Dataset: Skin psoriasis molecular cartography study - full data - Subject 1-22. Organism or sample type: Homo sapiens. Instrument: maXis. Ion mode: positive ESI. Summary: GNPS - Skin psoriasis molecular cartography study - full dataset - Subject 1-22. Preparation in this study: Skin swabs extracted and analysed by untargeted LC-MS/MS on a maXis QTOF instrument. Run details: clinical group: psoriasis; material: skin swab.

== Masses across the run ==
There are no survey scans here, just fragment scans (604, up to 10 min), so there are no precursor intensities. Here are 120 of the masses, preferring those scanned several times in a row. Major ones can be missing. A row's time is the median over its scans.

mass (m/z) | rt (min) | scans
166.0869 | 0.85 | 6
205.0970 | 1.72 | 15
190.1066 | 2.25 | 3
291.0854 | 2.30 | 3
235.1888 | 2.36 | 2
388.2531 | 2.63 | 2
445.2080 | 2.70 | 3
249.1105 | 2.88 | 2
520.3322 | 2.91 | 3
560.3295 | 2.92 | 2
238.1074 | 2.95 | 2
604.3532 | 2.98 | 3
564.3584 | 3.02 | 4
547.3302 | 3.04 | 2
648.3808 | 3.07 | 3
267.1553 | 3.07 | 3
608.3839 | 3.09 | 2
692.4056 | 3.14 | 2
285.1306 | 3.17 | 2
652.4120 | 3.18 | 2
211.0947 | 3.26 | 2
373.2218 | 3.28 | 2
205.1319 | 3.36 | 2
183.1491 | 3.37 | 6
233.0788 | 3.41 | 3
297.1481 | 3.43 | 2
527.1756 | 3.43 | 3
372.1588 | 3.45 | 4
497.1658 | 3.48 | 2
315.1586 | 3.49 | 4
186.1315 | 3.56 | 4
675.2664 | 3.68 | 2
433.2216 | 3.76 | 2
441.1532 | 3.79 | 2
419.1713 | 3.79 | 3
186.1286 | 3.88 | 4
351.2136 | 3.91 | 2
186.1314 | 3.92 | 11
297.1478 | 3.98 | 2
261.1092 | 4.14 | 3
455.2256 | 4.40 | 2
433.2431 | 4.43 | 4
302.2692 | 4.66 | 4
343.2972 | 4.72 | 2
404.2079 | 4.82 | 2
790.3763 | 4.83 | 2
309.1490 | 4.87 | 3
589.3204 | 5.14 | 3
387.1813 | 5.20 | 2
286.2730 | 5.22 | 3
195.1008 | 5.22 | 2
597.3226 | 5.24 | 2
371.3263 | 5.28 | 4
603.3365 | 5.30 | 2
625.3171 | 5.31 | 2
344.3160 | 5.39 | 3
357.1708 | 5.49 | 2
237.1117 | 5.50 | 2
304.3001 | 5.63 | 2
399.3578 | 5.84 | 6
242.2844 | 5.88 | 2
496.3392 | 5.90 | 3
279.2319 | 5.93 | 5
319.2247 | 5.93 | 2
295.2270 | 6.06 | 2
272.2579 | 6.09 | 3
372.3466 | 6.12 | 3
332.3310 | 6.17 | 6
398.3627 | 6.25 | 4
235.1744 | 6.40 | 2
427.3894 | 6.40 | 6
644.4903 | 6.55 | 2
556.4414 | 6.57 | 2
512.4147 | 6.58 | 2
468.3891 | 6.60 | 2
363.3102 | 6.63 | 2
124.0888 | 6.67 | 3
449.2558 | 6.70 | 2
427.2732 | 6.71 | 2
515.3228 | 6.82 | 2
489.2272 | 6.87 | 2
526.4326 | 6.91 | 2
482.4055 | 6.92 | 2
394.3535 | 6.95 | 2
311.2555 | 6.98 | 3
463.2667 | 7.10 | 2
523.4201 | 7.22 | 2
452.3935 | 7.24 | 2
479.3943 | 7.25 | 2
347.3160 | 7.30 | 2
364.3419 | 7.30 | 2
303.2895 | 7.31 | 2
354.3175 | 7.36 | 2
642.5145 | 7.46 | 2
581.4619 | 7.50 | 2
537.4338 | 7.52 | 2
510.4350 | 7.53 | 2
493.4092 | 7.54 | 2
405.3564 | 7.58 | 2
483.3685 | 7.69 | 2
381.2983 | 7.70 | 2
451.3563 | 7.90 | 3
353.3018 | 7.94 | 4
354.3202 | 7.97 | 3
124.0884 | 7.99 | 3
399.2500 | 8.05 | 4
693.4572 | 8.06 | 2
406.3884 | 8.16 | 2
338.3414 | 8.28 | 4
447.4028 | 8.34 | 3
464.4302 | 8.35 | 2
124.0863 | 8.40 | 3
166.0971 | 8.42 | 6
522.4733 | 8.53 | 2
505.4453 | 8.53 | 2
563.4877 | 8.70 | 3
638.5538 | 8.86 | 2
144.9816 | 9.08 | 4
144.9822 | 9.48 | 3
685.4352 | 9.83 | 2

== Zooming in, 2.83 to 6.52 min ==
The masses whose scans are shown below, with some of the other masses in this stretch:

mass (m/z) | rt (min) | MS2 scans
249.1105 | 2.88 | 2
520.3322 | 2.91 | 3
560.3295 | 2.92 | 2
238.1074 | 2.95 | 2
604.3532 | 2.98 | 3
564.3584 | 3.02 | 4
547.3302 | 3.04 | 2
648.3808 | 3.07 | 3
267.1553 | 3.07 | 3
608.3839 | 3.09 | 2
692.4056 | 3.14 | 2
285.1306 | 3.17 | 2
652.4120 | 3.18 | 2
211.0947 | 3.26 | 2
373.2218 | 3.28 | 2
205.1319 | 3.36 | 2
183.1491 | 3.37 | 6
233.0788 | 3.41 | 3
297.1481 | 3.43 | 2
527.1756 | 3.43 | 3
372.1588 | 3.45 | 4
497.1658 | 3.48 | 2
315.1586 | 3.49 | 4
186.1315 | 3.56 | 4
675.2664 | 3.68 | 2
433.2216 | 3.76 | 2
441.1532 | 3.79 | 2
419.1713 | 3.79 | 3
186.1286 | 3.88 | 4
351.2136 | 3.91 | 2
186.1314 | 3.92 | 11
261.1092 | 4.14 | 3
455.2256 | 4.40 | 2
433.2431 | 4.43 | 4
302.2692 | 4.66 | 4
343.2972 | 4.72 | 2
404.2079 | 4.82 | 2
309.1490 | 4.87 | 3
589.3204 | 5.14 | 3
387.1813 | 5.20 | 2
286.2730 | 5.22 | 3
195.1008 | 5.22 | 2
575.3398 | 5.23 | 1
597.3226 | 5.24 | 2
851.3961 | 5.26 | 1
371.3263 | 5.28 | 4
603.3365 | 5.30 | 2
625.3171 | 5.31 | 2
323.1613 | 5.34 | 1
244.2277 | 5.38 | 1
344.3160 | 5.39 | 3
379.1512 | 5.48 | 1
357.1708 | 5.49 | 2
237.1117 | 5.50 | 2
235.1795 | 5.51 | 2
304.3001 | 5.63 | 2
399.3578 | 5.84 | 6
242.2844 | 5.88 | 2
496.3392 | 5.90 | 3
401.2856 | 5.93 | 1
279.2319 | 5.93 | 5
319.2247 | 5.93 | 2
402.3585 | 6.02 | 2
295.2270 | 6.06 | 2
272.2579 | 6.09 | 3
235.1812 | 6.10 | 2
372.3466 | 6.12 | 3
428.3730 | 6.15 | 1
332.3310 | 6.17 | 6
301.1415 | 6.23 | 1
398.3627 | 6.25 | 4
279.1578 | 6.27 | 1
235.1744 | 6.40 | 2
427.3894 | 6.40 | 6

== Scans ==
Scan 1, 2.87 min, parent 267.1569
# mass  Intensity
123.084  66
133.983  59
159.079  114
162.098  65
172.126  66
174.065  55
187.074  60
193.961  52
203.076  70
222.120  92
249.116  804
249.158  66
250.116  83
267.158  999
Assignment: Ion formula probably C15H23O4+. A better scan would help confirm this.

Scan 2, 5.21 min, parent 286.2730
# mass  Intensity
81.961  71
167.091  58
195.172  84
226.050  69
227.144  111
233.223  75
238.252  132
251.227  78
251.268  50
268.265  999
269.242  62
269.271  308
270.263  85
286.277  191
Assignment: Ion C17H36NO2+, likely [M+H]+ of C17H35NO2; structure open. A better scan would help confirm this.
Fragment ions:
  286.277 C17H36NO2+ (precursor)
  268.265 C17H34NO+ (loss of H2O)
  238.252 C16H32N+ (loss of CH4O2)

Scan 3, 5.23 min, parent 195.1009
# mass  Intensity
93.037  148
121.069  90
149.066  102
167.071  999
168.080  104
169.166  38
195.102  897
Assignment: Ion C11H15O3+, likely [M+H]+ of C11H14O3; structure open.
Ranked candidates for C11H14O3 [M+H]+:
  6-ethyl-5-methoxy-2,3-dihydro-1,4-benzodioxine, CCc1ccc2c(c1OC)OCCO2, p=0.12
  none of these, p=0.88
Fragment ions:
  195.102 C11H15O3+ (precursor)
  167.071 C9H11O3+ (loss of C2H4)

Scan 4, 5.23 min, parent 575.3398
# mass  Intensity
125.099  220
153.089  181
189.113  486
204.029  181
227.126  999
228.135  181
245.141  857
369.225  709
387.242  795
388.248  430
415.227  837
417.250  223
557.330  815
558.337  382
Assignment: Ion C29H51O11+, likely [M+H]+ of C29H50O11; structure open. A better scan would help confirm this.
Fragment ions:
  557.330 C29H49O10+ (loss of H2O)
  417.250 C21H37O8+
  369.225 C20H33O6+
  227.126 C12H19O4+
  189.113 C9H17O4+

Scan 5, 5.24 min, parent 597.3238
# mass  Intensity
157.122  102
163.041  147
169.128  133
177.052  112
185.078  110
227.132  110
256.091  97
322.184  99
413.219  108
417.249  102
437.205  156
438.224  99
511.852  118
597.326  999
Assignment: Comes out with scan 4, and together they fit one molecule, C29H50O11, as [M+H]+ there and [M+Na]+ here. So this ion is probably C29H50NaO11+.

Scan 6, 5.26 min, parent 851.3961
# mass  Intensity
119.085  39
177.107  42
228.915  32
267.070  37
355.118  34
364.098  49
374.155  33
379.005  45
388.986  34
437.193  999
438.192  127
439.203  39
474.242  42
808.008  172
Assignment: Ion formula probably C48H60NaO12+.
Fragment ions:
  438.192 C31H27NaO+•

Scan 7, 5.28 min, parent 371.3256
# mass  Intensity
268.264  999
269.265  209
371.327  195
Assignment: Ion formula probably C21H43N2O3+.
Fragment ions:
  371.327 C21H43N2O3+ (precursor)
  268.264 C17H34NO+

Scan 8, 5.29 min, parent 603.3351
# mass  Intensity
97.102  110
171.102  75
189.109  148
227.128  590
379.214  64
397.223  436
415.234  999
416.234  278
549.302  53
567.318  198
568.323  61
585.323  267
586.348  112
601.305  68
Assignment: Ion formula probably C30H51O12+.
Fragment ions:
  585.323 C30H49O11+ (loss of H2O)
  567.318 C30H47O10+ (loss of 2 H2O)
  549.302 C30H45O9+ (loss of 3 H2O)
  415.234 C21H35O8+
  397.223 C21H33O7+
  379.214 C21H31O6+
  227.128 C12H19O4+
  171.102 C9H15O3+

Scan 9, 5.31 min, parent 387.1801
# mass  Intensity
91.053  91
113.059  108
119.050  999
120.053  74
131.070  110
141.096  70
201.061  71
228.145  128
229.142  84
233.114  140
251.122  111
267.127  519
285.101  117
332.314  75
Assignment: Ion formula probably C22H27O6+. A better scan would help confirm this.
Ranked candidates for C22H26O6 [M+H]+:
  Cc1ccc(C2OCC(C(O)C(O)C3COC(c4ccc(C)cc4)O3)O2)cc1, p=0.27
  O=C(Cc1ccccc1)c1ccc2c(c1)OCCOCCOCCOCCO2, p=0.05
  none of these, p=0.68
Fragment ions:
  229.142 C12H21O4+
  131.070 C6H11O3+
  119.050 C8H7O+
  113.059 C6H9O2+

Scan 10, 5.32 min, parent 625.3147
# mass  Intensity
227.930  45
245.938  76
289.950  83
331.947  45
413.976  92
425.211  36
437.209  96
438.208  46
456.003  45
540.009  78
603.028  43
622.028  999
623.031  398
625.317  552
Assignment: Ion formula probably C30H50NaO12+. A better scan would help confirm this. Much of the strong signal is not assigned to this ion.

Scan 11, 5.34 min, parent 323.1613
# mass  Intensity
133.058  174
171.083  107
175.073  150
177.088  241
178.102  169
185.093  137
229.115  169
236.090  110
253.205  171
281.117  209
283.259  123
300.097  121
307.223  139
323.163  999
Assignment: Ion formula probably C21H23O3+. A better scan would help confirm this. Much of the strong signal is not assigned to this ion.

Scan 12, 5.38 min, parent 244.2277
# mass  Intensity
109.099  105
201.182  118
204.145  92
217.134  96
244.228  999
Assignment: Composition C14H30NO2+; not identified further. A better scan would help confirm this.

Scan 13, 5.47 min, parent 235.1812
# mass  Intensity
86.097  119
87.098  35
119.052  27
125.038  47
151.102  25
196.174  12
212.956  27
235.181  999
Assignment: Ion C14H23N2O+, likely [M+H]+ of C14H22N2O; structure open.
Fragment ions:
  235.181 C14H23N2O+ (precursor)
  86.097 C5H12N+

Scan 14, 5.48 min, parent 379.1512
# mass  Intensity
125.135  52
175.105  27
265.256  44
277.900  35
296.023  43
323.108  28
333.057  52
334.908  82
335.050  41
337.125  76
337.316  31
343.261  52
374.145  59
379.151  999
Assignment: Ion formula probably C21H24NaO5+. Another ion of the same compound would help confirm this.

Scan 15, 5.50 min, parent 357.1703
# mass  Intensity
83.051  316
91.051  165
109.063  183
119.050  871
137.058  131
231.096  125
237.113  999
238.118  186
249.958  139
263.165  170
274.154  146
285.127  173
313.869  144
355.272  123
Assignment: Ion formula probably C21H25O5+. A better scan would help confirm this.
Fragment ions:
  285.127 C21H17O+
  274.154 C17H22O3+•
  237.113 C13H17O4+
  119.050 C8H7O+

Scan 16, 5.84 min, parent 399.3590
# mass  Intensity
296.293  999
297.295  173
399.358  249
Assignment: [M+H]+ of C23H46N2O3; probably pendecamaine, CCCCCCCCCCCCCCCC(=O)NCCC[N+](C)(C)CC(=O)[O-] or a near isomer. Class: Carboxylic acids and derivatives.
Fragment ions:
  399.358 C23H47N2O3+ (precursor)
  296.293 C19H38NO+

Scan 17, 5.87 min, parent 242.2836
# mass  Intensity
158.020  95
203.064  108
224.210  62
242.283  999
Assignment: Composition C16H36N+; not identified further.

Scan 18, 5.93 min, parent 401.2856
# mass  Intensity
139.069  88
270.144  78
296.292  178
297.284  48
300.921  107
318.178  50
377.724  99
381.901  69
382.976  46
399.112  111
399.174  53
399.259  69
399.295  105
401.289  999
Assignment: Ion formula probably C20H42NaO6+. Another ion of the same compound would help confirm this.

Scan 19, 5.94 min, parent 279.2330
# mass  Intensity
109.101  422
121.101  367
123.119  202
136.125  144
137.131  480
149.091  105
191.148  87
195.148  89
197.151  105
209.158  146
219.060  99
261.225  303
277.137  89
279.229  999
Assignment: Formula candidates: C18H31O2+, score 0.82. The first would be C18H30O2 as [M+H]+. Under C18H31O2+: fragments: 137.131 C10H17+, 121.101 C9H13+, 109.101 C8H13+.

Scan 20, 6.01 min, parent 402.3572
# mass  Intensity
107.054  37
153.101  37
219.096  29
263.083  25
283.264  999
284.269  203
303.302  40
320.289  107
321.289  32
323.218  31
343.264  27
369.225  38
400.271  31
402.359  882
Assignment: Ion formula probably C23H48NO4+. A better scan would help confirm this.
Fragment ions:
  402.359 C23H48NO4+ (precursor)
  283.264 C18H35O2+

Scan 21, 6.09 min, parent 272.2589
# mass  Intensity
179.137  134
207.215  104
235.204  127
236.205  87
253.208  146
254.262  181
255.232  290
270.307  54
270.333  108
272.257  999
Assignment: Ion formula probably C16H34NO2+.

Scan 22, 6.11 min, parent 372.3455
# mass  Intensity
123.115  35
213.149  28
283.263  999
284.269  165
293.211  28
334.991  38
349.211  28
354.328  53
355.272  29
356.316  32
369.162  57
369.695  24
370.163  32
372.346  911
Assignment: Ion formula probably C22H46NO3+.
Fragment ions:
  372.346 C22H46NO3+ (precursor)
  283.263 C18H35O2+ (loss of C4H11NO)

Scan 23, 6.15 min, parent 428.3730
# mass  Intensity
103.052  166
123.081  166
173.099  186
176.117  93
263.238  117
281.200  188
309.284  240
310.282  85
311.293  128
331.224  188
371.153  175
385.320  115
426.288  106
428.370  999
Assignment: Ion formula probably C25H50NO4+.

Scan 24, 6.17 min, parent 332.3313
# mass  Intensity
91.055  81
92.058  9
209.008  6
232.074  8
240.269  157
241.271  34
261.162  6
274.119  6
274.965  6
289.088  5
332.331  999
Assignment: Tentatively Benzyl-dimethyl-tetradecylammonium, CCCCCCCCCCCCCC[N+](C)(C)Cc1ccccc1 or a related isomer (C23H42N, [M]+). Class: Benzene and substituted derivatives. A better scan would help confirm this.
Fragment ions:
  332.331 C23H42N+ (precursor)
  240.269 C16H34N+ (loss of C7H8)
  91.055 C7H7+

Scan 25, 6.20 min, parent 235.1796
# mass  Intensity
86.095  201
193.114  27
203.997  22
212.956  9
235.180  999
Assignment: Ion C14H23N2O+, likely [M+H]+ of C14H22N2O; structure open.
Fragment ions:
  235.180 C14H23N2O+ (precursor)
  86.095 C5H12N+

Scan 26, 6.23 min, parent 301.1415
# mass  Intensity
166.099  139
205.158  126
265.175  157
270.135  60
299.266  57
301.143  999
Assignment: Ion formula probably C16H22NaO4+.

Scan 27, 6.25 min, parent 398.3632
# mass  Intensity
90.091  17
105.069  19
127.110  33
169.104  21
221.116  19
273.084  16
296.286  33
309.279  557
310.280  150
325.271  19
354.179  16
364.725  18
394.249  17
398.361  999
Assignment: Composition C24H48NO3+; not identified further. A better scan would help confirm this.
Fragment ions:
  398.361 C24H48NO3+ (precursor)
  309.279 C20H37O2+ (loss of C4H11NO)
  127.110 C8H15O+

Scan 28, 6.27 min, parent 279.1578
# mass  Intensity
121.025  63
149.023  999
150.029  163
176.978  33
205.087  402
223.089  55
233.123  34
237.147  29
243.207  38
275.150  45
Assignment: Tentatively Dibutyl phthalate, CCCCOC(=O)c1ccccc1C(=O)OCCCC or a related isomer (C16H22O4, [M+H]+). Class: Benzene and substituted derivatives. A better scan would help confirm this.
Ranked candidates for C16H22O4 [M+H]+:
  Dibutyl phthalate, CCCCOC(=O)c1ccccc1C(=O)OCCCC, p=0.42
  Butyl isobutyl phthalate, CCCCOC(=O)c1ccccc1C(=O)OCC(C)C, p=0.15
  Octyl hydrogen phthalate, CCCCCCCCOC(=O)c1ccccc1C(=O)O, p=0.03
  none of these, p=0.40
Fragment ions:
  205.087 C12H13O3+ (loss of C4H10O)
  149.023 C8H5O3+

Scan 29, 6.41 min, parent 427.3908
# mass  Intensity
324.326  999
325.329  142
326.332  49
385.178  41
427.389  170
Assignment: Tentatively carboxymethyl-dimethyl-[3-(octadecanoylamino)propyl]azanium, CCCCCCCCCCCCCCCCCC(=O)NCCC[N+](C)(C)CC(=O)[O-] or a related isomer (C25H50N2O3, [M+H]+). A better scan would help confirm this.
Fragment ions:
  427.389 C25H51N2O3+ (precursor)
  324.326 C21H42NO+

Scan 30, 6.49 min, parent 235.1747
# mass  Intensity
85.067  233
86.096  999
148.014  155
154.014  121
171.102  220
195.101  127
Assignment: Fragments with one fitting formula: 86.096 C5H12N+.

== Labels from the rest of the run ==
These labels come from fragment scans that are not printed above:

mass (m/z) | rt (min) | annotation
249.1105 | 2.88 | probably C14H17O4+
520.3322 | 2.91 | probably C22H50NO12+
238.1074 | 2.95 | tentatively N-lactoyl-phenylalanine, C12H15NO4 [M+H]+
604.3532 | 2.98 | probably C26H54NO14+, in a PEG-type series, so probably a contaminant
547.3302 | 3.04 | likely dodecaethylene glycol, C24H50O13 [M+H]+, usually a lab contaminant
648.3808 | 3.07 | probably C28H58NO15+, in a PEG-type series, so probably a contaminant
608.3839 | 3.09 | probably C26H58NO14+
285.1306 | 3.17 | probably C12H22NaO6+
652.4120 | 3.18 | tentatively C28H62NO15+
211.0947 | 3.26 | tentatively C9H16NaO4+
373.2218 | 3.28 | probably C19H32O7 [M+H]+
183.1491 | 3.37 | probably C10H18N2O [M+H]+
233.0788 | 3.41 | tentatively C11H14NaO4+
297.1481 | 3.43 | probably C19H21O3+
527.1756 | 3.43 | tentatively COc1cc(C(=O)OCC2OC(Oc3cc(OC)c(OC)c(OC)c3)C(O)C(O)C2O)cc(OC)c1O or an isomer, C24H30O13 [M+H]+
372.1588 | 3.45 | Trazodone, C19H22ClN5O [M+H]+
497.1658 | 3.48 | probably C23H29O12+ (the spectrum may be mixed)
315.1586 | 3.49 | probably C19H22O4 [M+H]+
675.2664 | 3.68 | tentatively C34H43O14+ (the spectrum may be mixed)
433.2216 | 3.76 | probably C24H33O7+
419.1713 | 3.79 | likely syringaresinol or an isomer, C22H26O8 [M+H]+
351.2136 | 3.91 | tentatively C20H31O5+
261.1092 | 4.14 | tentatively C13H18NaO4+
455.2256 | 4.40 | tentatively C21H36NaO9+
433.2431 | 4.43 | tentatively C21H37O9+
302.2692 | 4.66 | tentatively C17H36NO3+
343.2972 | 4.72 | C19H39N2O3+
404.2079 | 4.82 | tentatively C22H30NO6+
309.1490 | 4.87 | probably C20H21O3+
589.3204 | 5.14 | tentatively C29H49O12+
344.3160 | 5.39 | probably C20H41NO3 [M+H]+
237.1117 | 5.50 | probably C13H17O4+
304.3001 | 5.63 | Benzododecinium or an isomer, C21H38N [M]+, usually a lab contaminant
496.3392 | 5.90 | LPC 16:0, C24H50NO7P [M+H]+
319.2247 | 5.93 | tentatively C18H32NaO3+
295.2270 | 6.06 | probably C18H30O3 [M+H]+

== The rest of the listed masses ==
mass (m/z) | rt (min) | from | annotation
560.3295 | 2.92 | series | probably a PEG-type polymer or detergent, in a series with steps of C2H4O
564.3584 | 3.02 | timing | probably [M+NH4]+ of the molecule that gives 547.3302 (likely dodecaethylene glycol), usually a lab contaminant
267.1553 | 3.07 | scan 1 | tentatively C15H23O4+
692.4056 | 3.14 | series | probably a PEG-type polymer or detergent, in a series with steps of C2H4O
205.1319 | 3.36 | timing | probably [M+Na]+ of the molecule that gives 183.1491 (C10H18N2O)
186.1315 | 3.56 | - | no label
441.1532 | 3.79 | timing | probably [M+Na]+ of the molecule that gives 419.1713 (likely syringaresinol or an isomer)
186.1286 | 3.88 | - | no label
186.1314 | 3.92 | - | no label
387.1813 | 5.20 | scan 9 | tentatively C22H27O6+
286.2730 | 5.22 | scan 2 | probably C17H35NO2 [M+H]+
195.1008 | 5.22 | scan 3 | probably C11H14O3 [M+H]+
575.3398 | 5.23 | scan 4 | probably C29H50O11 [M+H]+
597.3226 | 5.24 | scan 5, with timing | probably [M+Na]+ of the molecule that gives 575.3398 (C29H50O11)
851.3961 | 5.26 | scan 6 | tentatively C48H60NaO12+
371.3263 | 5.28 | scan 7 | tentatively C21H43N2O3+
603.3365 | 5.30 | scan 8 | tentatively C30H51O12+
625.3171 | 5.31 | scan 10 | tentatively C30H50NaO12+ (the spectrum may be mixed)
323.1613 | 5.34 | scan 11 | tentatively C21H23O3+ (the spectrum may be mixed)
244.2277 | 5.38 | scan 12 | probably C14H30NO2+
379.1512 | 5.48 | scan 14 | tentatively C21H24NaO5+
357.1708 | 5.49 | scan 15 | tentatively C21H25O5+
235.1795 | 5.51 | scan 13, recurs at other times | probably C14H22N2O [M+H]+ (perhaps background, or a peak's tail)
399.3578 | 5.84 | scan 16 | likely pendecamaine or an isomer, C23H46N2O3 [M+H]+, usually a lab contaminant
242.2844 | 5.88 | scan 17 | probably C16H36N+
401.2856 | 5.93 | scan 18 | tentatively C20H42NaO6+
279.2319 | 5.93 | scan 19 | no label
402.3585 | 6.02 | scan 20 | tentatively C23H48NO4+
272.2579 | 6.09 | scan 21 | tentatively C16H34NO2+
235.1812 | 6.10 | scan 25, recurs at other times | probably C14H22N2O [M+H]+ (perhaps background, or a peak's tail)
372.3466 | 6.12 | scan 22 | tentatively C22H46NO3+
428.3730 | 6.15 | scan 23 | tentatively C25H50NO4+
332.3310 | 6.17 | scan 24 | tentatively Benzyl-dimethyl-tetradecylammonium or an isomer, C23H42N [M]+, usually a lab contaminant
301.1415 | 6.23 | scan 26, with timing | probably [M+Na]+ of the molecule that gives 279.1578 (tentatively Dibutyl phthalate or an isomer), usually a lab contaminant
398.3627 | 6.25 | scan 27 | probably C24H48NO3+
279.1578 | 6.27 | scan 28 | tentatively Dibutyl phthalate or an isomer, C16H22O4 [M+H]+, usually a lab contaminant
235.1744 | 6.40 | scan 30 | no label
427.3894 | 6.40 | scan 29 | tentatively carboxymethyl-dimethyl-[3-(octadecanoylamino)propyl]azanium or an isomer, C25H50N2O3 [M+H]+, usually a lab contaminant

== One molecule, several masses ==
- At 3.04 min, 2 masses probably come from one molecule, likely dodecaethylene glycol (C24H50O13), usually a lab contaminant: 547.3302 [M+H]+ and 564.3584 [M+NH4]+.
- At 3.37 min, 2 masses probably come from one molecule, C10H18N2O: 183.1491 [M+H]+ and 205.1319 [M+Na]+.
- At 3.79 min, 2 masses probably come from one molecule, likely syringaresinol or an isomer (C22H26O8): 419.1713 [M+H]+ and 441.1532 [M+Na]+.
- At 5.23 min, 2 masses probably come from one molecule, C29H50O11: 575.3398 [M+H]+ and 597.3226 [M+Na]+.
- At 6.27 min, 2 masses probably come from one molecule, tentatively Dibutyl phthalate or an isomer (C16H22O4), usually a lab contaminant: 279.1578 [M+H]+ and 301.1415 [M+Na]+.